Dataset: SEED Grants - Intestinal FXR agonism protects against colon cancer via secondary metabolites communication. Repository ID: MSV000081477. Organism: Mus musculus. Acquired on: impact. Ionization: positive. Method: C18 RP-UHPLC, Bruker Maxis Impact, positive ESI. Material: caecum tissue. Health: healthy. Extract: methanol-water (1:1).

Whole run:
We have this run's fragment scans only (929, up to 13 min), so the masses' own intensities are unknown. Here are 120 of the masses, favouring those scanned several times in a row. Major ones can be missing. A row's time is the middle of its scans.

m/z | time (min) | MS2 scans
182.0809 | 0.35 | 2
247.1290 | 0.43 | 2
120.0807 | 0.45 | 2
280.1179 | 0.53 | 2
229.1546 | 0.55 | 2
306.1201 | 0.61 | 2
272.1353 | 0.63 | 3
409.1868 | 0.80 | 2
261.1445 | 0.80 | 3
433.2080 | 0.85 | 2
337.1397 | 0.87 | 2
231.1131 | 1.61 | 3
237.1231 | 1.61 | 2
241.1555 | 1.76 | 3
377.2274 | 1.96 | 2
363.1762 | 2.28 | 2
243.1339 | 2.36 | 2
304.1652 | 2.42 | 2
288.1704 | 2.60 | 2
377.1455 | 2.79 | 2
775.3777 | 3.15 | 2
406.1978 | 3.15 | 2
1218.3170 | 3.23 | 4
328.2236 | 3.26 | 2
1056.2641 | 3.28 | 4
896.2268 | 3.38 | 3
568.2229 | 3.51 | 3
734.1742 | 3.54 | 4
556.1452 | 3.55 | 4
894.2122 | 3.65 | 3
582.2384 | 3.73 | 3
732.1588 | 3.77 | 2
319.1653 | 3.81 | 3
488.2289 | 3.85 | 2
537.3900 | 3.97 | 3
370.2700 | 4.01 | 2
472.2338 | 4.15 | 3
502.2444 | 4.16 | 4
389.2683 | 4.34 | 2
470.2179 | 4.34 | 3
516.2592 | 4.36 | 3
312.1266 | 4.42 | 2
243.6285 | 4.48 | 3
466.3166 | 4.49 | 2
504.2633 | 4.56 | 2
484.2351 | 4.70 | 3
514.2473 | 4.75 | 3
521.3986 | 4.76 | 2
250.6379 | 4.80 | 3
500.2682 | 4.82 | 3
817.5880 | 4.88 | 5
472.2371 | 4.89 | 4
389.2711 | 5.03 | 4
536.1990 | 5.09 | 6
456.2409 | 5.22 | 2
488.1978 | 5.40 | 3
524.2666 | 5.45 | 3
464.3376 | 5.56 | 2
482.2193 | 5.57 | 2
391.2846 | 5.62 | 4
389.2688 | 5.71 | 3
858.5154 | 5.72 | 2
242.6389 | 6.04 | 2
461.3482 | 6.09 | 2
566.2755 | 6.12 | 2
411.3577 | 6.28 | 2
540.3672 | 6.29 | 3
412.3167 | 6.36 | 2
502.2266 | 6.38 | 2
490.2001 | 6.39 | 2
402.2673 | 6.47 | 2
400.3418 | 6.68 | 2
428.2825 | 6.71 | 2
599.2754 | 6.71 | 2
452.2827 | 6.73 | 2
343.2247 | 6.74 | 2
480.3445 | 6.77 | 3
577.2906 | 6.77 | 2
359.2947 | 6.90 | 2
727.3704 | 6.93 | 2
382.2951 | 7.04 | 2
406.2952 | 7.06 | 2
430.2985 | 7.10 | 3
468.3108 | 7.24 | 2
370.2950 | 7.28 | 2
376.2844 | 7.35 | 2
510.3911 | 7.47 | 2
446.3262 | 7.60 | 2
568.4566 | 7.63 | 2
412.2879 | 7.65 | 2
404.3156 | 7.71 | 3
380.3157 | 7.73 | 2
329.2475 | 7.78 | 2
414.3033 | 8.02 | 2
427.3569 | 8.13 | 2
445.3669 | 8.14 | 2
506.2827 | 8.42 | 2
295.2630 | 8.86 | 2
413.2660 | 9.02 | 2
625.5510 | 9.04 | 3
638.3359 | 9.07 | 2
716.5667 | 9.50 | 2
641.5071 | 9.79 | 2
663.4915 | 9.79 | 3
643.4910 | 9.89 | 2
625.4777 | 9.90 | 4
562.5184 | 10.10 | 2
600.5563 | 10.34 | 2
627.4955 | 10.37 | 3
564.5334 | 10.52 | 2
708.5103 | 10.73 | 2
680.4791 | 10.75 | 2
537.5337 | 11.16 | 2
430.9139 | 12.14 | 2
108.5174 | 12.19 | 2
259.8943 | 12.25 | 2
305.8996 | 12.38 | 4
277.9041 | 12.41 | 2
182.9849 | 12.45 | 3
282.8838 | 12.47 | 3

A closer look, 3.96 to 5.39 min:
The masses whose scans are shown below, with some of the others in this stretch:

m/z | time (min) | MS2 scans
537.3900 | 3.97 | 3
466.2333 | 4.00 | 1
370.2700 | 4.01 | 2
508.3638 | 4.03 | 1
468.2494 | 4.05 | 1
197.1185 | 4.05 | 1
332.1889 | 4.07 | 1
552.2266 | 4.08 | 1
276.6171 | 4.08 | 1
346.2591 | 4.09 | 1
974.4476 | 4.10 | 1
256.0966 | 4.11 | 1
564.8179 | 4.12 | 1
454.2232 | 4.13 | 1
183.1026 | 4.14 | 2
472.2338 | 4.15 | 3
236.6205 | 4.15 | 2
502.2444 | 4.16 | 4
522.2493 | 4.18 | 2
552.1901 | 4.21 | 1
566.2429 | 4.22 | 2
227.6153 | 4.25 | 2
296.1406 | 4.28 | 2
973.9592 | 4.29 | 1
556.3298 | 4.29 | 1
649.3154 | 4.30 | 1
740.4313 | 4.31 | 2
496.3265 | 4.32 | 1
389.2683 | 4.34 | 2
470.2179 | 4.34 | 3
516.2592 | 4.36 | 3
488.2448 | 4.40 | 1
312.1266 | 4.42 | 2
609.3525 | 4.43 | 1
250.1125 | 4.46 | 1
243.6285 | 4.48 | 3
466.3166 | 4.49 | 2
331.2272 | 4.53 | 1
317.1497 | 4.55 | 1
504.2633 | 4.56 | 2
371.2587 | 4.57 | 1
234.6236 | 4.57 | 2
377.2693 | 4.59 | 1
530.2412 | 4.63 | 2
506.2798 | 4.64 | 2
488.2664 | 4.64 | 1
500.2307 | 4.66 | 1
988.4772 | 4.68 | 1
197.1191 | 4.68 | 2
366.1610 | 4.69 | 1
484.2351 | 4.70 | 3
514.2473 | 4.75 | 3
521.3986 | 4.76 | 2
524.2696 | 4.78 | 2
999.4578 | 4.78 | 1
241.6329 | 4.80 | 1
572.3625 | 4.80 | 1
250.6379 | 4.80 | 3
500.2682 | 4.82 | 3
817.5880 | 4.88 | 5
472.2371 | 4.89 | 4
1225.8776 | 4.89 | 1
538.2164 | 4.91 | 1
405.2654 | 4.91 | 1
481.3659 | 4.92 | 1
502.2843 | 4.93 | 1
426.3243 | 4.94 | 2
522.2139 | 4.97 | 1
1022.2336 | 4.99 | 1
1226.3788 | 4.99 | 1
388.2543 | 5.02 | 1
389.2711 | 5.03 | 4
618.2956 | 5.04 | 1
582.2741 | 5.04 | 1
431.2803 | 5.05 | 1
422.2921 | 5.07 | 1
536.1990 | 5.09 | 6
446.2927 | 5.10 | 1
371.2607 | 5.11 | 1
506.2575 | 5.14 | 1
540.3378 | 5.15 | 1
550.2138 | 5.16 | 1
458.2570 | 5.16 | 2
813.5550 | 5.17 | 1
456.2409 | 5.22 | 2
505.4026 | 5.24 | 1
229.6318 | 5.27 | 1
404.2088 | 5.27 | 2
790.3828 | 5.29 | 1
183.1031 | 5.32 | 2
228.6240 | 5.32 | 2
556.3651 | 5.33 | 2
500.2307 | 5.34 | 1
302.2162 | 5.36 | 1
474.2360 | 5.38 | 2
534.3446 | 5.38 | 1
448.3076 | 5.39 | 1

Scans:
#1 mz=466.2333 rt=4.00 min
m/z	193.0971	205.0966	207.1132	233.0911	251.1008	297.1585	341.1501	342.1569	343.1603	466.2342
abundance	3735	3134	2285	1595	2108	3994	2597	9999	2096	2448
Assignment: Best ion formula, uncertain: C26H32N3O5+. This scan alone may not settle the call. (p = 0.72).
Fragment ions: 193.0971: C10H13N2O2+; 205.0966: C11H13N2O2+; 207.1132: C11H15N2O2+; 233.0911: C12H13N2O3+; 297.1585: C18H21N2O2+; 341.1501: C19H21N2O4+; 342.1569: C19H22N2O4+•; 466.2342: precursor

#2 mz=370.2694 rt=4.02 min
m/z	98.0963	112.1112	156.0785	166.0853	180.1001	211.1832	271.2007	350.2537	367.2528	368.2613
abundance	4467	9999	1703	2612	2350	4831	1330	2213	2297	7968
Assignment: By mass alone: 98.0963 C6H12N+.

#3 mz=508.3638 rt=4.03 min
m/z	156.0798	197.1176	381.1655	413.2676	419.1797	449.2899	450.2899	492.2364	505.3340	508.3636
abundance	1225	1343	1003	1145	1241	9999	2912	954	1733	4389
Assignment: Best ion formula, uncertain: C29H50NO6+. (p = 0.52).
Fragment ions: 156.0798: C11H10N+; 197.1176: C11H17O3+; 413.2676: C26H37O4+; 449.2899: C26H41O6+ (loss of C3H9N); 508.3636: precursor

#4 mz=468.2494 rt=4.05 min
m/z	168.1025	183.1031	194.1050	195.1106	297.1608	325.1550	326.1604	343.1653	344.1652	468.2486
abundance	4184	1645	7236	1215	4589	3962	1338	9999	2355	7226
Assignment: Best ion formula, uncertain: C26H34N3O5+. This scan alone may not settle the call. (p = 0.75).
Fragment ions: 168.1025: C9H14NO2+; 183.1031: C13H13N+•; 194.1050: C10H14N2O2+•; 325.1550: C19H21N2O3+; 343.1653: C19H23N2O4+; 344.1652: C23H22NO2+; 468.2486: precursor

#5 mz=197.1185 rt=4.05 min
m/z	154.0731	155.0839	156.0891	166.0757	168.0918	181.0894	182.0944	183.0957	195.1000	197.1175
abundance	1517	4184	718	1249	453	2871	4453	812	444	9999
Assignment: Neutral losses: CH5N to 166.0757.

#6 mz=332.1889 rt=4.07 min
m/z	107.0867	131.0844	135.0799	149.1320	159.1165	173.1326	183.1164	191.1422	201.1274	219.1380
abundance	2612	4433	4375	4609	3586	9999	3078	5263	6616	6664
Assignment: Best ion formula, uncertain: C16H30NO4S+. This scan alone may not settle the call. (p = 0.89).
Fragment ions: 131.0844: C10H11+; 135.0799: C9H11O+; 149.1320: C11H17+; 159.1165: C12H15+; 173.1326: C13H17+; 183.1164: C14H15+; 191.1422: C13H19O+; 201.1274: C14H17O+; 219.1380: C14H19O2+

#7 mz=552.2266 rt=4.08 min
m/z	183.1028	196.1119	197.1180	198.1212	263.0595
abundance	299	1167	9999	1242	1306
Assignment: Best ion formula, uncertain: C23H38NO14+. This scan alone may not settle the call.

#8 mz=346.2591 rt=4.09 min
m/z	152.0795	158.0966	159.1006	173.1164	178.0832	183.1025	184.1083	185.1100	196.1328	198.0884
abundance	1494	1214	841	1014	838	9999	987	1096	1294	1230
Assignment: Best ion formula, uncertain: C18H36NO5+. This scan alone may not settle the call.

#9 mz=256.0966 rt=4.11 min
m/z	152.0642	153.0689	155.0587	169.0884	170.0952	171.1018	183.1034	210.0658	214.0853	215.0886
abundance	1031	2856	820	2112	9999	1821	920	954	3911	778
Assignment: Likely formula C15H13NO3 ([M+H]+, ion C15H14NO3+). This scan alone may not settle the call. (p = 0.72).
Fragment ions: 153.0689: C12H9+; 169.0884: C12H11N+•; 170.0952: C12H12N+ (loss of C3H2O3); 214.0853: C13H12NO2+ (loss of C2H2O)
Chance of each structure for C15H13NO3 [M+H]+: O=Cc1ccc2n1C(Cc1ccccc1)C(=O)OC2: 0.07; 4-(3-acetamidophenyl)benzoic acid, CC(=O)Nc1cccc(-c2ccc(C(=O)O)cc2)c1: 0.07; CC1=Cc2c(C(=O)O)cc(-c3ccco3)nc2CC1: 0.03; 4-(4-acetamidophenyl)benzoic acid, CC(=O)Nc1ccc(-c2ccc(C(=O)O)cc2)cc1: 0.03; something else: 0.80

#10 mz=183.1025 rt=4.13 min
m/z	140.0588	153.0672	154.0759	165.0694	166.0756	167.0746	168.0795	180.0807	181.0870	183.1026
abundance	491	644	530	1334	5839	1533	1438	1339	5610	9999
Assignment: Neutral losses: NH3 to 166.0756.

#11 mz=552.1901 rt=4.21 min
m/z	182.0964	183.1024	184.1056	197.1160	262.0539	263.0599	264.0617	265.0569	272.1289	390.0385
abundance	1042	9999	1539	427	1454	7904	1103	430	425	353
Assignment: No annotation.

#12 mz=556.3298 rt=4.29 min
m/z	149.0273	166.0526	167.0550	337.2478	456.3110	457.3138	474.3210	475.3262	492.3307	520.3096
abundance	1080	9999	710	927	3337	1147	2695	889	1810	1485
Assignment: Likely formula C29H49NO7S ([M+H]+, ion C29H50NO7S+). (p = 0.97). Class: Steroids and steroid derivatives.
Fragment ions: 149.0273: C5H9O3S+; 166.0526: C5H12NO3S+; 456.3110: C28H42NO4+; 474.3210: C28H44NO5+; 492.3307: C28H46NO6+ (loss of CH4OS); 520.3096: C29H46NO5S+ (loss of 2 H2O)
Chance of each structure for C29H49NO7S [M+H]+: CC(CCC(=O)NC(CCS(C)=O)C(=O)O)C1CCC2C3C(O)C(O)C4CC(O)CCC4(C)C3CCC12C (in silico): 0.18; something else: 0.82

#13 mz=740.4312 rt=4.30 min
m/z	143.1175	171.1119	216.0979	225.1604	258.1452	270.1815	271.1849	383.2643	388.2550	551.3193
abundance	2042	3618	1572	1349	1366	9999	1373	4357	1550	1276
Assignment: By mass alone: 143.1175 C7H15N2O+.

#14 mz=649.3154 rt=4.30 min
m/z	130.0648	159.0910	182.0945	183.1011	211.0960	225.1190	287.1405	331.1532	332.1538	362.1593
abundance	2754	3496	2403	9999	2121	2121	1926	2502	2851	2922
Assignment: By mass alone: 159.0910 C10H11N2+, 130.0648 C9H8N+. Possible markers: 159.0910 (tryptophan immonium), 130.0648 (indole methylene).

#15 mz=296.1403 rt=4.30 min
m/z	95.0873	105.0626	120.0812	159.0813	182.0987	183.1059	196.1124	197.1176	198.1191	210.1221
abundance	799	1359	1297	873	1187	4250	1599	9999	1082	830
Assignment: By mass alone: 120.0812 C8H10N+.

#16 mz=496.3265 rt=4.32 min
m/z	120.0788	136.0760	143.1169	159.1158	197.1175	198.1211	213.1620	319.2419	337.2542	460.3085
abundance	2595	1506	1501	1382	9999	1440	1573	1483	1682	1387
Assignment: Composition C27H46NO7+; not identified further. (p = 0.93). Class: Steroids and steroid derivatives.
Fragment ions: 136.0760: C8H10NO+; 159.1158: C12H15+; 197.1175: C11H17O3+; 319.2419: C24H31+

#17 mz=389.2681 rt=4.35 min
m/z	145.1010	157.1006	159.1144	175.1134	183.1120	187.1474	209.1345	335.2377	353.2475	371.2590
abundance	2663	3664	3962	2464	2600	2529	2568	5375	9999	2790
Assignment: Composition C24H37O4+; not identified further. (p = 1.00).
Fragment ions: 145.1010: C11H13+; 157.1006: C12H13+; 187.1474: C14H19+; 335.2377: C24H31O+ (loss of 3 H2O); 353.2475: C24H33O2+ (loss of 2 H2O); 371.2590: C24H35O3+ (loss of H2O)

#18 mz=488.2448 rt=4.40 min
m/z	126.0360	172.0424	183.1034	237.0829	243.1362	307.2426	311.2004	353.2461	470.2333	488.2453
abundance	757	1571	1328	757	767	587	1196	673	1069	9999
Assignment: Best ion formula, uncertain: C25H39NNaO5S+. (p = 0.52).
Fragment ions: 172.0424: C7H10NO2S+; 183.1034: C13H13N+•; 243.1362: C14H20NaO2+; 470.2333: C25H37NNaO4S+ (loss of H2O); 488.2453: precursor

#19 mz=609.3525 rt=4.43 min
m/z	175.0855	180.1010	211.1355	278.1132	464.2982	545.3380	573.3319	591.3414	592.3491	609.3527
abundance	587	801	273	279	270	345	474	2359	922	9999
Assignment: Best ion formula, uncertain: C35H49N2O7+. (p = 0.52).
Fragment ions: 175.0855: C10H11N2O+; 180.1010: C10H14NO2+; 211.1355: C15H17N+•; 464.2982: C26H42NO6+; 545.3380: C34H45N2O4+ (loss of CH2O2 + H2O); 573.3319: C35H45N2O5+ (loss of 2 H2O); 591.3414: C35H47N2O6+ (loss of H2O); 592.3491: C35H48N2O6+•; 609.3527: precursor

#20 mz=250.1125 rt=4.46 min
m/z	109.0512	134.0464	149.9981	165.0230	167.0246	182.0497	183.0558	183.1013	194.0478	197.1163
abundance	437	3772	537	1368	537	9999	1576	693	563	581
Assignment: Likely formula C11H15N5S ([M+H]+, ion C11H16N5S+). This scan alone may not settle the call. (p = 0.86).
Fragment ions: 109.0512: C4H5N4+; 134.0464: C5H4N5+; 165.0230: C6H5N4S+ (loss of C5H11N); 182.0497: C6H8N5S+ (loss of C5H8)
Chance of each structure for C11H15N5S [M+H]+: N-(3-methylbut-2-enyl)-2-methylsulfanyl-7H-purin-6-amine, CSc1nc(NCC=C(C)C)c2[nH]cnc2n1: 0.13; something else: 0.87

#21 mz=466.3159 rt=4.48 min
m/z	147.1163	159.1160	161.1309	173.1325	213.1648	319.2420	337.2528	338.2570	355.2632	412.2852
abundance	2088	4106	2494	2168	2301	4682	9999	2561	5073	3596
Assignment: [M+H]+ of glycohyocholic acid (C26H43NO6); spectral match. CC(CCC(=O)NCC(=O)O)C1CCC2C3C(O)C(O)C4CC(O)CCC4(C)C3CCC12C.
Fragment ions: 147.1163: C11H15+; 159.1160: C12H15+; 173.1325: C13H17+; 319.2420: C24H31+; 337.2528: C24H33O+; 355.2632: C24H35O2+; 412.2852: C26H38NO3+ (loss of 3 H2O)

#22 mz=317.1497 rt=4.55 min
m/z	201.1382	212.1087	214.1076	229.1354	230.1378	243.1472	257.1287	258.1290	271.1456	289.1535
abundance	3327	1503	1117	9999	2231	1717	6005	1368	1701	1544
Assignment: Likely formula C17H20N2O4 ([M+H]+, ion C17H21N2O4+).

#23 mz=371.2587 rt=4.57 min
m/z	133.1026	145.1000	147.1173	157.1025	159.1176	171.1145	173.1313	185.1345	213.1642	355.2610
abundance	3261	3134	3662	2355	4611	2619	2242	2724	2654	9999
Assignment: Composition C24H35O3+; not identified further. This scan alone may not settle the call.

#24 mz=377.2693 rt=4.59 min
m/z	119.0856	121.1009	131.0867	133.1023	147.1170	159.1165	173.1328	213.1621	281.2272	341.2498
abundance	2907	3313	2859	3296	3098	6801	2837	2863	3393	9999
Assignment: Composition C23H37O4+; not identified further.

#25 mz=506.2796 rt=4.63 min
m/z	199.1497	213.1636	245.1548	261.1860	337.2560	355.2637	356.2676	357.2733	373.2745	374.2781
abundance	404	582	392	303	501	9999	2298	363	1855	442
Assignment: Composition C24H44NO8S+; not identified further. This scan alone may not settle the call.

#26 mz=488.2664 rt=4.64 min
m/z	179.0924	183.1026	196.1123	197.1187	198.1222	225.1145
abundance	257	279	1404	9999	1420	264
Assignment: Best ion formula, uncertain: C27H38NO7+. This scan alone may not settle the call. (p = 0.70).
Fragment ions: 196.1123: C14H14N+; 197.1187: C14H15N+•

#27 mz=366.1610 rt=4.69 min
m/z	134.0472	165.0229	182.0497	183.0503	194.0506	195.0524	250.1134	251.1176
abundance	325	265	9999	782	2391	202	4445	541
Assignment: Likely formula C16H23N5O3S ([M+H]+, ion C16H24N5O3S+). (p = 0.93).
Fragment ions: 182.0497: C6H8N5S+; 194.0506: C9H10N2OS+•; 250.1134: C13H18N2OS+•
Chance of each structure for C16H23N5O3S [M+H]+: CSc1nc(NCC=C(C)C)c2ncn(C3CC(O)C(CO)O3)c2n1 (in silico): 0.19; something else: 0.81

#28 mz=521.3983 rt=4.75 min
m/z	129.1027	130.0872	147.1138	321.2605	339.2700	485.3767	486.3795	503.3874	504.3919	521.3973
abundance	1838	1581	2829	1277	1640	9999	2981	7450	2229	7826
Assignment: Neutral losses: H2O to 503.3874, 2 H2O to 485.3767. By mass alone: 129.1027 C6H13N2O+.

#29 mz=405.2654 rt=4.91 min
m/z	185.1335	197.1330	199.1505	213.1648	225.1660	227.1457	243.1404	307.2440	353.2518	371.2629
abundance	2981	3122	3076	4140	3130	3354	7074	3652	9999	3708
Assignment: Best ion formula, uncertain: C24H37O5+. This scan alone may not settle the call.

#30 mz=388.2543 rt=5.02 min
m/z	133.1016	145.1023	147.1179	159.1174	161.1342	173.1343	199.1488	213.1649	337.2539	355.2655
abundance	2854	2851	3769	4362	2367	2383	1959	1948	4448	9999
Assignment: By mass alone: 133.1016 C10H13+.

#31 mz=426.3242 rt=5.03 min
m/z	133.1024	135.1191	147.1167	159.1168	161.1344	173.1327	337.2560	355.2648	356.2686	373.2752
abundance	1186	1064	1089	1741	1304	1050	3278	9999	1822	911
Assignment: By mass alone: 173.1327 C13H17+, 159.1168 C12H15+, 147.1167 C11H15+.

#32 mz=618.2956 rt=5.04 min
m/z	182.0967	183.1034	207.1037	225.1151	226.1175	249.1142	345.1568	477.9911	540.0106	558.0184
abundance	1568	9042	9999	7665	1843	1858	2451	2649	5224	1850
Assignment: Tentative formulas, best first: C38H40N3O5+, score 0.28.

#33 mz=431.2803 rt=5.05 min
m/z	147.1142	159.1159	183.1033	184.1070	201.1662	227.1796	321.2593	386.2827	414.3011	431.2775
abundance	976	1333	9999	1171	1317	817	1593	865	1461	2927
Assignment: Best ion formula, uncertain: C26H39O5+. This scan alone may not settle the call.

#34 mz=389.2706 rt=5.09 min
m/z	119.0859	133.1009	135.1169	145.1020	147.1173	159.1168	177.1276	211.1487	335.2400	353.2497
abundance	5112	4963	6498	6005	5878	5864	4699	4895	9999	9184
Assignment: Composition C24H37O4+; not identified further. (p = 1.00).
Fragment ions: 119.0859: C9H11+; 133.1009: C10H13+; 135.1169: C10H15+; 145.1020: C11H13+; 147.1173: C11H15+; 159.1168: C12H15+; 177.1276: C12H17O+; 211.1487: C16H19+

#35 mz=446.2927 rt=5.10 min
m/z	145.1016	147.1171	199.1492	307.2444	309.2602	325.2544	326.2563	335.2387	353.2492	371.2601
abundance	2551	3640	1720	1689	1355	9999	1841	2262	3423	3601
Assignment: Neutral losses: C2H5NO2 to 371.2601. By mass alone: 147.1171 C11H15+, 145.1016 C11H13+.

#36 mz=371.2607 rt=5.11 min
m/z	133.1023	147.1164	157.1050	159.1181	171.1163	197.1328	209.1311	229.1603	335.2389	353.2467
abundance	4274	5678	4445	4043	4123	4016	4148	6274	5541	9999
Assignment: Neutral losses: 2 H2O to 335.2389. By mass alone: 171.1163 C13H15+, 147.1164 C11H15+.

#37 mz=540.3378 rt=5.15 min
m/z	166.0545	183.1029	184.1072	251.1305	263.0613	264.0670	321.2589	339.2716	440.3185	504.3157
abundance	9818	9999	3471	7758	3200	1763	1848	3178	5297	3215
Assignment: Best ion formula, uncertain: C29H50NO6S+. This scan alone may not settle the call.

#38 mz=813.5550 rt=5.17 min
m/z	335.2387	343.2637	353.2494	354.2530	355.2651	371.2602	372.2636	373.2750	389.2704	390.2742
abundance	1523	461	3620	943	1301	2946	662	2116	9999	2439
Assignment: Best ion formula, uncertain: C48H77O10+. Another ion of the same compound would help confirm this.

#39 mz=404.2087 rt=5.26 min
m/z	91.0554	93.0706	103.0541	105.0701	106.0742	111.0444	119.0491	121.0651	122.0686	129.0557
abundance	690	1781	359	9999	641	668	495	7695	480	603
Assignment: Likely formula C22H26O6 ([M+NH4]+, ion C22H30NO6+). (p = 0.94).
Fragment ions: 93.0706: C7H9+; 105.0701: C8H9+; 111.0444: C6H7O2+; 119.0491: C8H7O+; 121.0651: C8H9O+
Chance of each structure for C22H26O6 [M+NH4]+: Cc1ccc(C2OC3COC(c4ccc(C)cc4)OC3C(C(O)CO)O2)cc1: 0.47; Cc1ccc(C2OCC(C(O)C(O)C3COC(c4ccc(C)cc4)O3)O2)cc1: 0.09; Cc1ccccc1C1OC2COC(c3ccccc3C)OC2C(C(O)CO)O1: 0.04; Cc1ccc(C2OCC(C3OC(c4ccc(C)cc4)OC3C(O)CO)O2)cc1: 0.03; something else: 0.37

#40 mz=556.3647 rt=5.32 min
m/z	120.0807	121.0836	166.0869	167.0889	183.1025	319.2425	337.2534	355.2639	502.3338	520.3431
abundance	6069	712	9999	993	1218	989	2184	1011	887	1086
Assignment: [M+H]+ of C33H49NO6: Phe-CA, CC(CCC(=O)NC(Cc1ccccc1)C(=O)O)C1CCC2C3C(O)CC4CC(O)CCC4(C)C3CC(O)C12C, or an isomer much like it. (p = 0.94). Class: Steroids and steroid derivatives.
Fragment ions: 120.0807: C8H10N+; 166.0869: C9H12NO2+; 319.2425: C24H31+; 337.2534: C24H33O+; 355.2639: C24H35O2+; 520.3431: C33H46NO4+ (loss of 2 H2O)
Chance of each structure for C33H49NO6 [M+H]+: Phe-CA, CC(CCC(=O)NC(Cc1ccccc1)C(=O)O)C1CCC2C3C(O)CC4CC(O)CCC4(C)C3CC(O)C12C: 0.10; Phe-gMCA, CC(CCC(=O)NC(Cc1ccccc1)C(=O)O)C1CCC2C3C(O)C(O)C4CC(O)CCC4(C)C3CCC12C (in silico): 0.03; something else: 0.87

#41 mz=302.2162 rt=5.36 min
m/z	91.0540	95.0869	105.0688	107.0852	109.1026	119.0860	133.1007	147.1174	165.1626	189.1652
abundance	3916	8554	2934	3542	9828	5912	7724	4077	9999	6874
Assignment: By mass alone: 91.0540 C7H7+. Possible markers: 91.0540 (benzyl or tropylium).

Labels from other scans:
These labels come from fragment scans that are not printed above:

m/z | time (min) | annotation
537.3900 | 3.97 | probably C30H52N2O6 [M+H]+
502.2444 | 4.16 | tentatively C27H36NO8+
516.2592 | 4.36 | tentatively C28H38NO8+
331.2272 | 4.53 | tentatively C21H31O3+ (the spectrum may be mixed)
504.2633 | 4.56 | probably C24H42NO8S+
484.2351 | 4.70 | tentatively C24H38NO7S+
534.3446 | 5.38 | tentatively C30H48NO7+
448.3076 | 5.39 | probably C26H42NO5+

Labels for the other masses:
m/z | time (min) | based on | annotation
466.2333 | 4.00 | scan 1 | tentatively C26H32N3O5+
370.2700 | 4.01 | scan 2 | unknown
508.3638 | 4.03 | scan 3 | tentatively C29H50NO6+
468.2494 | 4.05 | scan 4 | tentatively C26H34N3O5+
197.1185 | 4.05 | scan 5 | unknown
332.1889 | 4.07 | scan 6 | tentatively C16H30NO4S+
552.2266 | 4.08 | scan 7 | tentatively C23H38NO14+
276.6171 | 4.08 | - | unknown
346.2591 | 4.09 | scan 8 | tentatively C18H36NO5+
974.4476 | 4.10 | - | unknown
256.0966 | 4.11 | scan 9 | probably C15H13NO3 [M+H]+
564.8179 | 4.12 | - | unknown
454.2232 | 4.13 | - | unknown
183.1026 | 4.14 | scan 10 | unknown
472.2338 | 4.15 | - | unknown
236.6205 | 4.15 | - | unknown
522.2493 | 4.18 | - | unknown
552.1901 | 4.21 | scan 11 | unknown
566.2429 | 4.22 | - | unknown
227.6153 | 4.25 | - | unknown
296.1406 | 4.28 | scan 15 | unknown
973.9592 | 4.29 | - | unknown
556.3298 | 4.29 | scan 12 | probably C29H49NO7S [M+H]+
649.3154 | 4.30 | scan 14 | unknown
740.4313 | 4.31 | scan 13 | unknown
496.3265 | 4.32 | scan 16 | C27H46NO7+
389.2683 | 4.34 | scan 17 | C24H37O4+
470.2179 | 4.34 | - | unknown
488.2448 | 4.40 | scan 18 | tentatively C25H39NNaO5S+
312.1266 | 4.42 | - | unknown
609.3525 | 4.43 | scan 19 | tentatively C35H49N2O7+
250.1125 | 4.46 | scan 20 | probably C11H15N5S [M+H]+
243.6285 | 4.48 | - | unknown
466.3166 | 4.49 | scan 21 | putatively glycohyocholic acid, C26H43NO6 [M+H]+
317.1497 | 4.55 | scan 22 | probably C17H20N2O4 [M+H]+
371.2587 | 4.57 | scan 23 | probably C24H35O3+
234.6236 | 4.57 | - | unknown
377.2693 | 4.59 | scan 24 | probably C23H37O4+
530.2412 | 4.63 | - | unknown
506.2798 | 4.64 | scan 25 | probably C24H44NO8S+
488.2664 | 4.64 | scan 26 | tentatively C27H38NO7+
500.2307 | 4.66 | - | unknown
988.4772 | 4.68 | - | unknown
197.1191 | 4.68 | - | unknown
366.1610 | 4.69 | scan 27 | probably C16H23N5O3S [M+H]+
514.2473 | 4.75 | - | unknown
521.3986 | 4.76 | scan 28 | unknown
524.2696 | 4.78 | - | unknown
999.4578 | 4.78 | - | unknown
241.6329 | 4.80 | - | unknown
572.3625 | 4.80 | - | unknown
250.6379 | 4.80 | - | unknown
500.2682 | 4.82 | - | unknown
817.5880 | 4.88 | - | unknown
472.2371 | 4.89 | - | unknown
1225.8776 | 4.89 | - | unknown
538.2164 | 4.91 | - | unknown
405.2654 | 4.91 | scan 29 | tentatively C24H37O5+
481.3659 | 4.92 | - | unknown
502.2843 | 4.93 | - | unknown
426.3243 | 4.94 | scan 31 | unknown
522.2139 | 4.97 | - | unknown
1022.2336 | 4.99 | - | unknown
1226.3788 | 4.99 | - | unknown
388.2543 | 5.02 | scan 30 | unknown
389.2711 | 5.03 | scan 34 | C24H37O4+
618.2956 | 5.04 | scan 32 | unknown
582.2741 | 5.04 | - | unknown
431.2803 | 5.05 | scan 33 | tentatively C26H39O5+
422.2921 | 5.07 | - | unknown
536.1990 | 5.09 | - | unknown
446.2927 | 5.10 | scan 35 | unknown
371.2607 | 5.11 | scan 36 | unknown
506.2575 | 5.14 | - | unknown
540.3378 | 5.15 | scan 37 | tentatively C29H50NO6S+
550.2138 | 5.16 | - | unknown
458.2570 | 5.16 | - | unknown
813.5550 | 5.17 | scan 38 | tentatively C48H77O10+
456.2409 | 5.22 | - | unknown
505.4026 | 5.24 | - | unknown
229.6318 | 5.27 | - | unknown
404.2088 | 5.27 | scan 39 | probably C22H26O6 [M+NH4]+
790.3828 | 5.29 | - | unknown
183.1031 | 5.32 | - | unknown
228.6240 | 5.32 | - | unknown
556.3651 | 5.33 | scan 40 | Phe-CA or an isomer, C33H49NO6 [M+H]+
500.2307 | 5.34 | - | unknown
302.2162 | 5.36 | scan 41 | unknown
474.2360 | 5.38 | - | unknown